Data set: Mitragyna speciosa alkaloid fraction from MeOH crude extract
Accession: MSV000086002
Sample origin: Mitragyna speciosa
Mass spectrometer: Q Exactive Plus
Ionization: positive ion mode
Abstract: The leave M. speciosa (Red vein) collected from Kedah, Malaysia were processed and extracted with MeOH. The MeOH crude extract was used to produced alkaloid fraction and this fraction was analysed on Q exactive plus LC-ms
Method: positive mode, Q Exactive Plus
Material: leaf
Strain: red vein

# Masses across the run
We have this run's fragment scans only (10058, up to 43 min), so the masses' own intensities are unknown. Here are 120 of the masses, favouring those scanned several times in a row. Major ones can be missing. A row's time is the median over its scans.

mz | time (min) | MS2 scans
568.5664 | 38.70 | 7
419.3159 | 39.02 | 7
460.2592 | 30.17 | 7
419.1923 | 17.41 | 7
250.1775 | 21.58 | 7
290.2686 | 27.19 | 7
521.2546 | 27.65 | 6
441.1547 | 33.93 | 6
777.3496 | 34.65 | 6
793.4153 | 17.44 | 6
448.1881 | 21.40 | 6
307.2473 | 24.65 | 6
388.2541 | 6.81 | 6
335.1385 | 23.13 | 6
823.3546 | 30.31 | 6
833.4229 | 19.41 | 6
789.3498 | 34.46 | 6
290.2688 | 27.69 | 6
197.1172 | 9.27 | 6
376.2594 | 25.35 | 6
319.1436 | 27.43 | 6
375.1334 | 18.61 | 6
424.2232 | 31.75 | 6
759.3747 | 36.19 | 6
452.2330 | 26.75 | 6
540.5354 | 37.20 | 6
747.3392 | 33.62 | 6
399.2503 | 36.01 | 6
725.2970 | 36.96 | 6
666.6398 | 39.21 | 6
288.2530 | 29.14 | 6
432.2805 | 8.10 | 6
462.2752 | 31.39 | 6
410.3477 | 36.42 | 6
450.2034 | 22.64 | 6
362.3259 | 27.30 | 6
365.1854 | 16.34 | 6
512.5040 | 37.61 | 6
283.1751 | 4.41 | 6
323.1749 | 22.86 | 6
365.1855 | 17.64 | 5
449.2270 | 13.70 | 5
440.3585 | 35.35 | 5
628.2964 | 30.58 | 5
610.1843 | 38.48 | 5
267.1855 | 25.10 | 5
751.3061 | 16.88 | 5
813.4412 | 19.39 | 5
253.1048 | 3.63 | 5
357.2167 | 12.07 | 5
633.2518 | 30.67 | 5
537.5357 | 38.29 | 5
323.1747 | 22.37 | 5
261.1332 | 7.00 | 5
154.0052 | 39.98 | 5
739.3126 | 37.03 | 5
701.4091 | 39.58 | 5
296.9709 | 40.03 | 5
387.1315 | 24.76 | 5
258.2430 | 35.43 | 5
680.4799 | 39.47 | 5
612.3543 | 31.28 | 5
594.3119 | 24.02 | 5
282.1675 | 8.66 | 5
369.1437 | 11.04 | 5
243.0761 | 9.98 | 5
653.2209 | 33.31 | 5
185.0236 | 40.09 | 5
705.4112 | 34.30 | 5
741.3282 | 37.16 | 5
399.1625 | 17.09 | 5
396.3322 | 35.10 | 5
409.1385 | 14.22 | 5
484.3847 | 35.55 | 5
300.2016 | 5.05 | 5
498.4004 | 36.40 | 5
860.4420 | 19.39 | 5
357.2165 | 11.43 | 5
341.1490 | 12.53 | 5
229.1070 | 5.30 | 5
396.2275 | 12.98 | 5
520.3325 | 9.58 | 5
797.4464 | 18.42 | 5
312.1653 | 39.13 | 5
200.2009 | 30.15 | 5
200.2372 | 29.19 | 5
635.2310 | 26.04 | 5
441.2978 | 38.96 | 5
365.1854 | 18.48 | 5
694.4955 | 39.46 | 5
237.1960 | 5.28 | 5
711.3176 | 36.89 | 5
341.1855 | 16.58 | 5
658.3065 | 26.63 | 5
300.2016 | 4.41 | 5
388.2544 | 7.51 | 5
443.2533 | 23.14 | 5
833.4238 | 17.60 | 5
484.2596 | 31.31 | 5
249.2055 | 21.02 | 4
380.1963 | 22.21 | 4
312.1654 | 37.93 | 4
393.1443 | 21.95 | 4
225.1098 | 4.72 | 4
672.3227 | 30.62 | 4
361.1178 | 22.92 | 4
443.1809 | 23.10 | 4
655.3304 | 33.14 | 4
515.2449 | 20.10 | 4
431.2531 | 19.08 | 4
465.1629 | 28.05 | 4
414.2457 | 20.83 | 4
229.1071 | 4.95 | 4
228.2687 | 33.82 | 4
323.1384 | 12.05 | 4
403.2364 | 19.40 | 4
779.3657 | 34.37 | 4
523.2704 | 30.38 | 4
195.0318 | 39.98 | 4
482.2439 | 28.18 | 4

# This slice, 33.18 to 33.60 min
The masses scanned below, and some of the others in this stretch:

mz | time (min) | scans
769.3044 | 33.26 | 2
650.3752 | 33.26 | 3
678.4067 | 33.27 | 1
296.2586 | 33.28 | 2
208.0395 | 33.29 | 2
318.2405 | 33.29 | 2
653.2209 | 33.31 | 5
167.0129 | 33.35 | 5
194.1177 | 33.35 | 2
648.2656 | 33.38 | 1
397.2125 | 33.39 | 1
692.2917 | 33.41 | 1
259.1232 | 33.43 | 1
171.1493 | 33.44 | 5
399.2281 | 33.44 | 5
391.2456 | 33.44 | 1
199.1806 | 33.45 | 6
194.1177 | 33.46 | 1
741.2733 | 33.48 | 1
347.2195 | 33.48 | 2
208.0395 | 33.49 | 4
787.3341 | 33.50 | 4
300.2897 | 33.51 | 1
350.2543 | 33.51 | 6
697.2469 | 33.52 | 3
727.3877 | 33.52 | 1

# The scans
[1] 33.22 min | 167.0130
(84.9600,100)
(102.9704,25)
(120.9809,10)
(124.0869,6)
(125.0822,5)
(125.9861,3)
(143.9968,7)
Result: Reads as inorganic or metal-containing ion.

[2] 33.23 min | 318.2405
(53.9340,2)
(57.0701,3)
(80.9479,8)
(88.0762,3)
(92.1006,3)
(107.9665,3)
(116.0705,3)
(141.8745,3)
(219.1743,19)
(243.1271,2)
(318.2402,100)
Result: Ion formula C18H33NNaO2+; adduct and structure open. Another ion of the same compound would help confirm this.
Peaks: m/z 318.2402 precursor; m/z 219.1743 C15H23O+; m/z 116.0705 C5H10NO2+; m/z 88.0762 C4H10NO+; m/z 57.0701 C4H9+

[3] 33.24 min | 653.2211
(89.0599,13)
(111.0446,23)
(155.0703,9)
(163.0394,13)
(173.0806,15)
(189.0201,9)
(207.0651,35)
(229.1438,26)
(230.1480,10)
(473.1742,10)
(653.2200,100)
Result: Small ions: 111.0446 C6H7O2+, 89.0599 C4H9O2+. No formula scored well. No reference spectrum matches.

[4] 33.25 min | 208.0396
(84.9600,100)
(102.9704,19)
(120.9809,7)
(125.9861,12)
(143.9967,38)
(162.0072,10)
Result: Likely calcium adduct ion: CaC7H10N3O2+.

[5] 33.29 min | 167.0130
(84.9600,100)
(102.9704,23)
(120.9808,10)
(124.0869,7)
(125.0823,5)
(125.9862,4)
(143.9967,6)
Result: Reads as inorganic or metal-containing ion.

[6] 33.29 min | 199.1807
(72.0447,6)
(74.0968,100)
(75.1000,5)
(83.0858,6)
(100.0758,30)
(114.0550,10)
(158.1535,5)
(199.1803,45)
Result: C11H23N2O+; most likely C11H22N2O as [M+H]+. No structure assigned.
Chance of each structure for C11H22N2O [M+H]+: 3-cyclohexyl-1,1-diethylurea, CCN(CC)C(=O)NC1CCCCC1, p=0.20; other, p=0.80
Peaks: m/z 199.1803 precursor; m/z 158.1535 C9H20NO+ (C2H3N lost); m/z 100.0758 C5H10NO+ (C6H13N lost); m/z 83.0858 C6H11+; m/z 74.0968 C4H12N+; m/z 72.0447 C3H6NO+

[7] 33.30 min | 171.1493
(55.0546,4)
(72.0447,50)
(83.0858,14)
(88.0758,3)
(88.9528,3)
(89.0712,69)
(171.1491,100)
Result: C9H19N2O+; most likely C9H18N2O as [M+H]+. No structure assigned.
Chance of each structure for C9H18N2O [M+H]+: 3-Cyclohexyl-1,1-dimethylurea, CN(C)C(=O)NC1CCCCC1, p=0.14; other, p=0.86
Peaks: m/z 171.1491 precursor; m/z 89.0712 C3H9N2O+ (C6H10 lost); m/z 83.0858 C6H11+ (C3H8N2O lost); m/z 72.0447 C3H6NO+ (C6H13N lost); m/z 55.0546 C4H7+

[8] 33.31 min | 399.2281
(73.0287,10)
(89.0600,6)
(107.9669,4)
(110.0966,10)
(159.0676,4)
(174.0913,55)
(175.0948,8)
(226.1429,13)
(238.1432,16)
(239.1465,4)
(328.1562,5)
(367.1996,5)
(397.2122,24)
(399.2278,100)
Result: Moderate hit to Mitragynine, CCC1CN2CCc3c([nH]c4cccc(OC)c34)C2CC1C(=COC)C(=O)OC; C23H30N2O4 as [M+H]+. The formula is firmer than the structure.
Peaks: m/z 399.2278 precursor; m/z 367.1996 C22H27N2O3+ (CH4O lost); m/z 238.1432 C13H20NO3+; m/z 226.1429 C12H20NO3+; m/z 174.0913 C11H12NO+; m/z 110.0966 C7H12N+

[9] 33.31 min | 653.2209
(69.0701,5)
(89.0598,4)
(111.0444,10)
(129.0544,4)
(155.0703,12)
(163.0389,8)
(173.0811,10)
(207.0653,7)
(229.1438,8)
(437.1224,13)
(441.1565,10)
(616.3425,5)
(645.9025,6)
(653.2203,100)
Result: Small ions: 111.0444 C6H7O2+, 89.0598 C4H9O2+, 69.0701 C5H9+. No formula scored well. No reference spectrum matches.

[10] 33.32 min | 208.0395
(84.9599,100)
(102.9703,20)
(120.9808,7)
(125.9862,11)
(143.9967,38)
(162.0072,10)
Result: Likely calcium adduct ion: CaC7H10N3O2+.

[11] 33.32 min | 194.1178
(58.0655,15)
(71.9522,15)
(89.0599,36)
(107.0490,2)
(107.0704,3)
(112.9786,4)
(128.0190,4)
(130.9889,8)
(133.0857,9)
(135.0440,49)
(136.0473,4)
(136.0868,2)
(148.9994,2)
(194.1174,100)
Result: Ion formula C11H16NO2+; adduct and structure open. A better scan would help confirm this.
Chance of each structure for C11H16NO2 [M]+: (4-carboxyphenyl)methyl-trimethylazanium, C[N+](C)(C)Cc1ccc(C(=O)O)cc1, p=0.37; other, p=0.63
Peaks: m/z 194.1174 precursor; m/z 135.0440 C8H7O2+ (C3H9N lost); m/z 107.0490 C7H7O+ (C4H9NO lost); m/z 58.0655 C3H8N+

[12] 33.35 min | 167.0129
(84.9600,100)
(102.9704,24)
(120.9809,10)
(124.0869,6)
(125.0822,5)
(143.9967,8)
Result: Reads as inorganic or metal-containing ion.

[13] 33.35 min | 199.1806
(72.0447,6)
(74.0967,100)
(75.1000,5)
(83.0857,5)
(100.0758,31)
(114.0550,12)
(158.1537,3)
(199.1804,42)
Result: C11H23N2O+; most likely C11H22N2O as [M+H]+. No structure assigned. Class: Organic carbonic acids and derivatives.
Chance of each structure for C11H22N2O [M+H]+: 3-cyclohexyl-1,1-diethylurea, CCN(CC)C(=O)NC1CCCCC1, p=0.20; other, p=0.80
Peaks: m/z 199.1804 precursor; m/z 100.0758 C5H10NO+ (C6H13N lost); m/z 83.0857 C6H11+; m/z 74.0967 C4H12N+; m/z 72.0447 C3H6NO+

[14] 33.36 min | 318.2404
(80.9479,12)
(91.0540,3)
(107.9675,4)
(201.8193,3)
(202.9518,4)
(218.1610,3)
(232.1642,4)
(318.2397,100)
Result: Ion formula C18H33NNaO2+; adduct and structure open. Another ion of the same compound would help confirm this.

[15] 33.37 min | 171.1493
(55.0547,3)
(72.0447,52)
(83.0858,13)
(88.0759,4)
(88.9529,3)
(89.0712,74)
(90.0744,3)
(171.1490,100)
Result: C9H19N2O+; most likely C9H18N2O as [M+H]+. No structure assigned.
Chance of each structure for C9H18N2O [M+H]+: 3-Cyclohexyl-1,1-dimethylurea, CN(C)C(=O)NC1CCCCC1, p=0.14; other, p=0.86
Peaks: m/z 171.1490 precursor; m/z 89.0712 C3H9N2O+ (C6H10 lost); m/z 88.0759 C4H10NO+ (C5H9N lost); m/z 83.0858 C6H11+ (C3H8N2O lost); m/z 72.0447 C3H6NO+ (C6H13N lost); m/z 55.0547 C4H7+

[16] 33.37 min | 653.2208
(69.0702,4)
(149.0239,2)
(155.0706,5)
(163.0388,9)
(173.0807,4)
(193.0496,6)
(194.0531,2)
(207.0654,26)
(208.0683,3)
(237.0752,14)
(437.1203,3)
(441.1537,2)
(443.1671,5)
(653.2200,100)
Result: Small ions: 155.0706 C8H11O3+, 69.0702 C5H9+. No formula scored well. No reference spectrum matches.

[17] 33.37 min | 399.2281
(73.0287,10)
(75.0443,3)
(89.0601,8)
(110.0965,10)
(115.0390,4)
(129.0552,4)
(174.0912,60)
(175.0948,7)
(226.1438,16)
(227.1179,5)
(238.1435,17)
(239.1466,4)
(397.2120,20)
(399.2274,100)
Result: C23H30N2O4, [M+H]+: Mitragynine or an isomer (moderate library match). CCC1CN2CCc3c([nH]c4cccc(OC)c34)C2CC1C(=COC)C(=O)OC.
Peaks: m/z 399.2274 precursor; m/z 238.1435 C13H20NO3+; m/z 226.1438 C12H20NO3+; m/z 174.0912 C11H12NO+; m/z 129.0552 C6H9O3+; m/z 110.0965 C7H12N+

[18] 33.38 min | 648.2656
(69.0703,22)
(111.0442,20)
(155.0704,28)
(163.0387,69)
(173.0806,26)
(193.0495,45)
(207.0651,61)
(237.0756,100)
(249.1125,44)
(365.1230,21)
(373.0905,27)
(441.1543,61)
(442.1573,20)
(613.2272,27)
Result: Neutral losses: H2O + NH3 to 613.2272. Small ions: 69.0703 C5H9+. Candidate ion formulas, none certain: C32H42NO13+ 0.28. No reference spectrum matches.

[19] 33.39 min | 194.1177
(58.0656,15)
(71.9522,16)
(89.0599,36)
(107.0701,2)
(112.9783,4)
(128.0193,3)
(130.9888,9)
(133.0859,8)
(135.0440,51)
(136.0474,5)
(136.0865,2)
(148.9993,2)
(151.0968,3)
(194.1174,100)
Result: Ion formula C11H16NO2+; adduct and structure open. A better scan would help confirm this.
Chance of each structure for C11H16NO2 [M]+: (4-carboxyphenyl)methyl-trimethylazanium, C[N+](C)(C)Cc1ccc(C(=O)O)cc1, p=0.37; other, p=0.63
Peaks: m/z 194.1174 precursor; m/z 135.0440 C8H7O2+ (C3H9N lost); m/z 58.0656 C3H8N+

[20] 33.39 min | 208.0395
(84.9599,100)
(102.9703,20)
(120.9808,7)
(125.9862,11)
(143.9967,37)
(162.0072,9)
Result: Likely calcium adduct ion: CaC7H10N3O2+.

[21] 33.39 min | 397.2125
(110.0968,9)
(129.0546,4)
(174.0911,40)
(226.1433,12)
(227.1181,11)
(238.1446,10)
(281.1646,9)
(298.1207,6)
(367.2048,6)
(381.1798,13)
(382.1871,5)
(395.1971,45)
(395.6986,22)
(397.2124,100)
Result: C23H29N2O4+; most likely C23H28N2O4 as [M+H]+. No structure assigned.
Chance of each structure: Paynantheine, C=CC1CN2CCc3c([nH]c4cccc(OC)c34)C2CC1C(=COC)C(=O)OC as [M+H]+, p=0.08; 7-Hydroxymitragynine, CCC1CN2CCC3(O)C(=Nc4cccc(OC)c43)C2CC1C(=COC)C(=O)OC as [M+H-H2O]+, p=0.08; other, p=0.84
Peaks: m/z 397.2124 precursor; m/z 382.1871 C22H26N2O4+•; m/z 381.1798 C22H25N2O4+ (CH4 lost); m/z 298.1207 C18H18O4+•; m/z 281.1646 C18H21N2O+; m/z 238.1446 C13H20NO3+; m/z 227.1181 C14H15N2O+; m/z 226.1433 C12H20NO3+; m/z 174.0911 C11H12NO+; m/z 129.0546 C6H9O3+; m/z 110.0968 C7H12N+

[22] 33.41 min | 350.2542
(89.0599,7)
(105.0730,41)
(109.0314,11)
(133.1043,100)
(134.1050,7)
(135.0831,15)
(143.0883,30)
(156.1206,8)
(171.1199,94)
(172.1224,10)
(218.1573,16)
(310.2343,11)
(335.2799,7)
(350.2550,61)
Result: Small ions: 89.0599 C4H9O2+. No formula scored well. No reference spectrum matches.

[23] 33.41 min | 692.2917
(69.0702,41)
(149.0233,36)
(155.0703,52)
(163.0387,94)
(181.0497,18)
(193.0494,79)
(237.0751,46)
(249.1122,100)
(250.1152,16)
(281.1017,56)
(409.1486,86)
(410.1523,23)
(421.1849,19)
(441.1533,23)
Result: Small ions: 69.0702 C5H9+. Candidate ion formulas, none certain: C34H46NO14+ 0.35. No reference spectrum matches.

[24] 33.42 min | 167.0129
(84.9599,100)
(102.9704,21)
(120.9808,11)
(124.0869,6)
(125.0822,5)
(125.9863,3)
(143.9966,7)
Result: Reads as inorganic or metal-containing ion.

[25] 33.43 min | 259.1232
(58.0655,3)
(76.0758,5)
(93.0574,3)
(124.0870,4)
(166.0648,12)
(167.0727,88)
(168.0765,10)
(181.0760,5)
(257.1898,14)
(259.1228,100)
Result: C18H15N2+; most likely C18H14N2 as [M+H]+. No structure assigned. Class: Indoles and derivatives.
Chance of each structure for C18H14N2 [M+H]+: N-phenylcarbazol-9-amine, c1ccc(Nn2c3ccccc3c3ccccc32)cc1, p=0.39; other, p=0.61
Peaks: m/z 259.1228 precursor; m/z 181.0760 C12H9N2+ (C6H6 lost); m/z 167.0727 C12H9N+•; m/z 166.0648 C12H8N+ (C6H7N lost)

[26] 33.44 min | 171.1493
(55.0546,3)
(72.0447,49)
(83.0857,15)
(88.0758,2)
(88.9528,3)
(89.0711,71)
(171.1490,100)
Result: C9H19N2O+; most likely C9H18N2O as [M+H]+. No structure assigned.
Chance of each structure for C9H18N2O [M+H]+: 3-Cyclohexyl-1,1-dimethylurea, CN(C)C(=O)NC1CCCCC1, p=0.14; other, p=0.86
Peaks: m/z 171.1490 precursor; m/z 89.0711 C3H9N2O+ (C6H10 lost); m/z 83.0857 C6H11+ (C3H8N2O lost); m/z 72.0447 C3H6NO+ (C6H13N lost); m/z 55.0546 C4H7+

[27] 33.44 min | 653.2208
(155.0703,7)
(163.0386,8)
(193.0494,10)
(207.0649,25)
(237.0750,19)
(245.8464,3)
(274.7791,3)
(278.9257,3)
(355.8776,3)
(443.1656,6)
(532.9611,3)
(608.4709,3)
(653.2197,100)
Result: Candidate ion formulas, none certain: C34H37O13+ 0.23. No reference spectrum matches.

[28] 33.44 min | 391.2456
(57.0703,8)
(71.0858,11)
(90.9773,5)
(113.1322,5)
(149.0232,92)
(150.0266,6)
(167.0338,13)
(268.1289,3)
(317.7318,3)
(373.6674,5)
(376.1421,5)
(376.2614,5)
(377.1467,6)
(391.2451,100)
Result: Ion formula probably C21H36NaO5+. The call may need more than this one scan.
Chance of each structure for C21H36O5 [M+Na]+: 1,2r-diacetoxy-4r-hydroxy-n-heptadeca-16-yne, C#CCCCCCCCCCCCC(O)CC(COC(C)=O)OC(C)=O, p=0.06; [(2R,4R)-2-acetyloxy-1-hydroxyheptadec-16-yn-4-yl] acetate, C#CCCCCCCCCCCCC(CC(CO)OC(C)=O)OC(C)=O, p=0.06; 1,4r-diacetoxy-2r-hydroxy-n-heptadec-16-yne, C#CCCCCCCCCCCCC(CC(O)COC(C)=O)OC(C)=O, p=0.03; other, p=0.85
Peaks: m/z 391.2451 precursor; m/z 167.0338 C8H7O4+; m/z 149.0232 C8H5O3+; m/z 113.1322 C8H17+; m/z 71.0858 C5H11+; m/z 57.0703 C4H9+

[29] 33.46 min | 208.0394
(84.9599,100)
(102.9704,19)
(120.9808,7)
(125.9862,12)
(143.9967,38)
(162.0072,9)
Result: Likely calcium adduct ion: CaC7H10N3O2+.

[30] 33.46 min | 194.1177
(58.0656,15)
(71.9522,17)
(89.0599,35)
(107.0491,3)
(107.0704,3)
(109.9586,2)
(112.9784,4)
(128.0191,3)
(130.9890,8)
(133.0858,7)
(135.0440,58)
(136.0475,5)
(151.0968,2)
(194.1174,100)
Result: Ion formula probably C11H16NO2+. The call may need more than this one scan.
Peaks: m/z 194.1174 precursor; m/z 135.0440 C8H7O2+ (C3H9N lost); m/z 107.0491 C7H7O+ (C4H9NO lost); m/z 58.0656 C3H8N+

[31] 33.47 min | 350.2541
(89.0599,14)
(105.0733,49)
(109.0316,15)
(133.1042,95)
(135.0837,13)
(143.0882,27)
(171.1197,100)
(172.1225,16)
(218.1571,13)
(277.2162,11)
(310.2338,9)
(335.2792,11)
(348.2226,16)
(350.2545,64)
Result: Small ions: 89.0599 C4H9O2+. No formula scored well. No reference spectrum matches.

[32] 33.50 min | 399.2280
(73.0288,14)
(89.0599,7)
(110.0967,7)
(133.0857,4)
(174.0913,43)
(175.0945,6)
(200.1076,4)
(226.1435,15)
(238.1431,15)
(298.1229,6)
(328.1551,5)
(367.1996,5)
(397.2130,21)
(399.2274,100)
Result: Tentatively Mitragynine, CCC1CN2CCc3c([nH]c4cccc(OC)c34)C2CC1C(=COC)C(=O)OC (C23H30N2O4, [M+H]+). Class: Corynanthean-type alkaloids.
Chance of each structure for C23H30N2O4 [M+H]+: Mitragynine, CCC1CN2CCc3c([nH]c4cccc(OC)c34)C2CC1C(=COC)C(=O)OC, p=0.61; CCC1(C=C(OC)C(=O)OC)CCCN2CCc3c([nH]c4ccc(OC)cc34)C21, p=0.06; CCC1CN2CCC3(O)C(=Nc4cccc(C)c43)C2CC1C(=COC)C(=O)OC, p=0.05; CCC1CN2CCc3c([nH]c4cccc(OC)c34)C2CC1C(=CCO)C(=O)OC, p=0.04; CCC1CN2CCc3c([nH]c4cccc(OC)c34)C2CC1C(=COC)C(=O)CO, p=0.03; other, p=0.21
Peaks: m/z 399.2274 precursor; m/z 367.1996 C22H27N2O3+ (CH4O lost); m/z 328.1551 C19H22NO4+ (C4H9N lost); m/z 238.1431 C13H20NO3+; m/z 226.1435 C12H20NO3+; m/z 200.1076 C13H14NO+; m/z 174.0913 C11H12NO+; m/z 110.0967 C7H12N+; m/z 73.0288 C3H5O2+

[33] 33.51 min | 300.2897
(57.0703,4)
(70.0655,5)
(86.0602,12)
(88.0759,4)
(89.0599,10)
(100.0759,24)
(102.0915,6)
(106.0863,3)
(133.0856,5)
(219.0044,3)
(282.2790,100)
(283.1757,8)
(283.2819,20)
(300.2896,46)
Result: Tentatively the lipid SPB 18:1;O2 (C18H37NO2, [M+H]+).
Peaks: m/z 300.2896 precursor; m/z 282.2790 C18H36NO+ (H2O lost); m/z 102.0915 C5H12NO+; m/z 100.0759 C5H10NO+; m/z 86.0602 C4H8NO+; m/z 70.0655 C4H8N+; m/z 57.0703 C4H9+

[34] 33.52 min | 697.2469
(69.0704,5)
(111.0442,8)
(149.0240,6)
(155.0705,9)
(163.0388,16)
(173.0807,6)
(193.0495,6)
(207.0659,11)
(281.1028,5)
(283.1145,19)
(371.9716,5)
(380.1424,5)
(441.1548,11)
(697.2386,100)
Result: Small ions: 155.0705 C8H11O3+, 69.0704 C5H9+. Candidate ion formulas, none certain: C31H41N2O16+ 0.13. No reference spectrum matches.

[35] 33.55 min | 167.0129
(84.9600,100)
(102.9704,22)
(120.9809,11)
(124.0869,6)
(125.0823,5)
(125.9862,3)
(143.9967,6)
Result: Reads as inorganic or metal-containing ion.

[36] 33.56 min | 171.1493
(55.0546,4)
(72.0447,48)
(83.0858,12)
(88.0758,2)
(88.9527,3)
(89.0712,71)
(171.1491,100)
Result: C9H19N2O+; most likely C9H18N2O as [M+H]+. No structure assigned.
Chance of each structure for C9H18N2O [M+H]+: 3-Cyclohexyl-1,1-dimethylurea, CN(C)C(=O)NC1CCCCC1, p=0.14; other, p=0.86
Peaks: m/z 171.1491 precursor; m/z 89.0712 C3H9N2O+ (C6H10 lost); m/z 83.0858 C6H11+ (C3H8N2O lost); m/z 72.0447 C3H6NO+ (C6H13N lost); m/z 55.0546 C4H7+

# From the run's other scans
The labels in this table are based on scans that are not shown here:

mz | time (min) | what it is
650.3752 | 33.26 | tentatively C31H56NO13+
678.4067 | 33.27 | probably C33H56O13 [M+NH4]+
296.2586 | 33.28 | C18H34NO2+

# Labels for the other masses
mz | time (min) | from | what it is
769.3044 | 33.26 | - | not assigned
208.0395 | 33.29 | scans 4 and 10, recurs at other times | probably a calcium adduct ion (perhaps background, or a peak's tail)
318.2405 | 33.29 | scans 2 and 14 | probably C18H33NNaO2+
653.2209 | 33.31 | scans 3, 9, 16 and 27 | not assigned
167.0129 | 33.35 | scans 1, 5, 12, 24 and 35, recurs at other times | probably an inorganic or metal-containing ion (perhaps background, or a peak's tail)
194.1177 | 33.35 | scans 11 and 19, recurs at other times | probably C11H16NO2+ (perhaps background, or a peak's tail)
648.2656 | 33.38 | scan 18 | not assigned
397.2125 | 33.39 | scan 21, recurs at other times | probably C23H28N2O4 [M+H]+ (perhaps background, or a peak's tail)
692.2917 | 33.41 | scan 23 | not assigned
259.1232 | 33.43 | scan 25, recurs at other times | probably C18H14N2 [M+H]+ (perhaps background, or a peak's tail)
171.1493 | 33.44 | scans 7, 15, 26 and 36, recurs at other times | probably C9H18N2O [M+H]+ (perhaps background, or a peak's tail)
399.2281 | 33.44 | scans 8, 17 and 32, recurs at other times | tentatively Mitragynine or an isomer, C23H30N2O4 [M+H]+ (perhaps background, or a peak's tail)
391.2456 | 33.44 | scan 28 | tentatively C21H36NaO5+
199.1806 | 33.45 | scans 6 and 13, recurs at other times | probably C11H22N2O [M+H]+ (perhaps background, or a peak's tail)
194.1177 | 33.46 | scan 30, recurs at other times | tentatively C11H16NO2+ (perhaps background, or a peak's tail)
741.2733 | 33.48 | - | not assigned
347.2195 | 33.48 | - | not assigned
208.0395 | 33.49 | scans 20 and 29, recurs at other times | probably a calcium adduct ion (perhaps background, or a peak's tail)
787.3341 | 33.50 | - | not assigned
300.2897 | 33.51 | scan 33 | tentatively SPB 18:1;O2, C18H37NO2 [M+H]+
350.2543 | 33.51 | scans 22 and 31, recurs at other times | not assigned (perhaps background, or a peak's tail)
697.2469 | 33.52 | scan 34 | not assigned
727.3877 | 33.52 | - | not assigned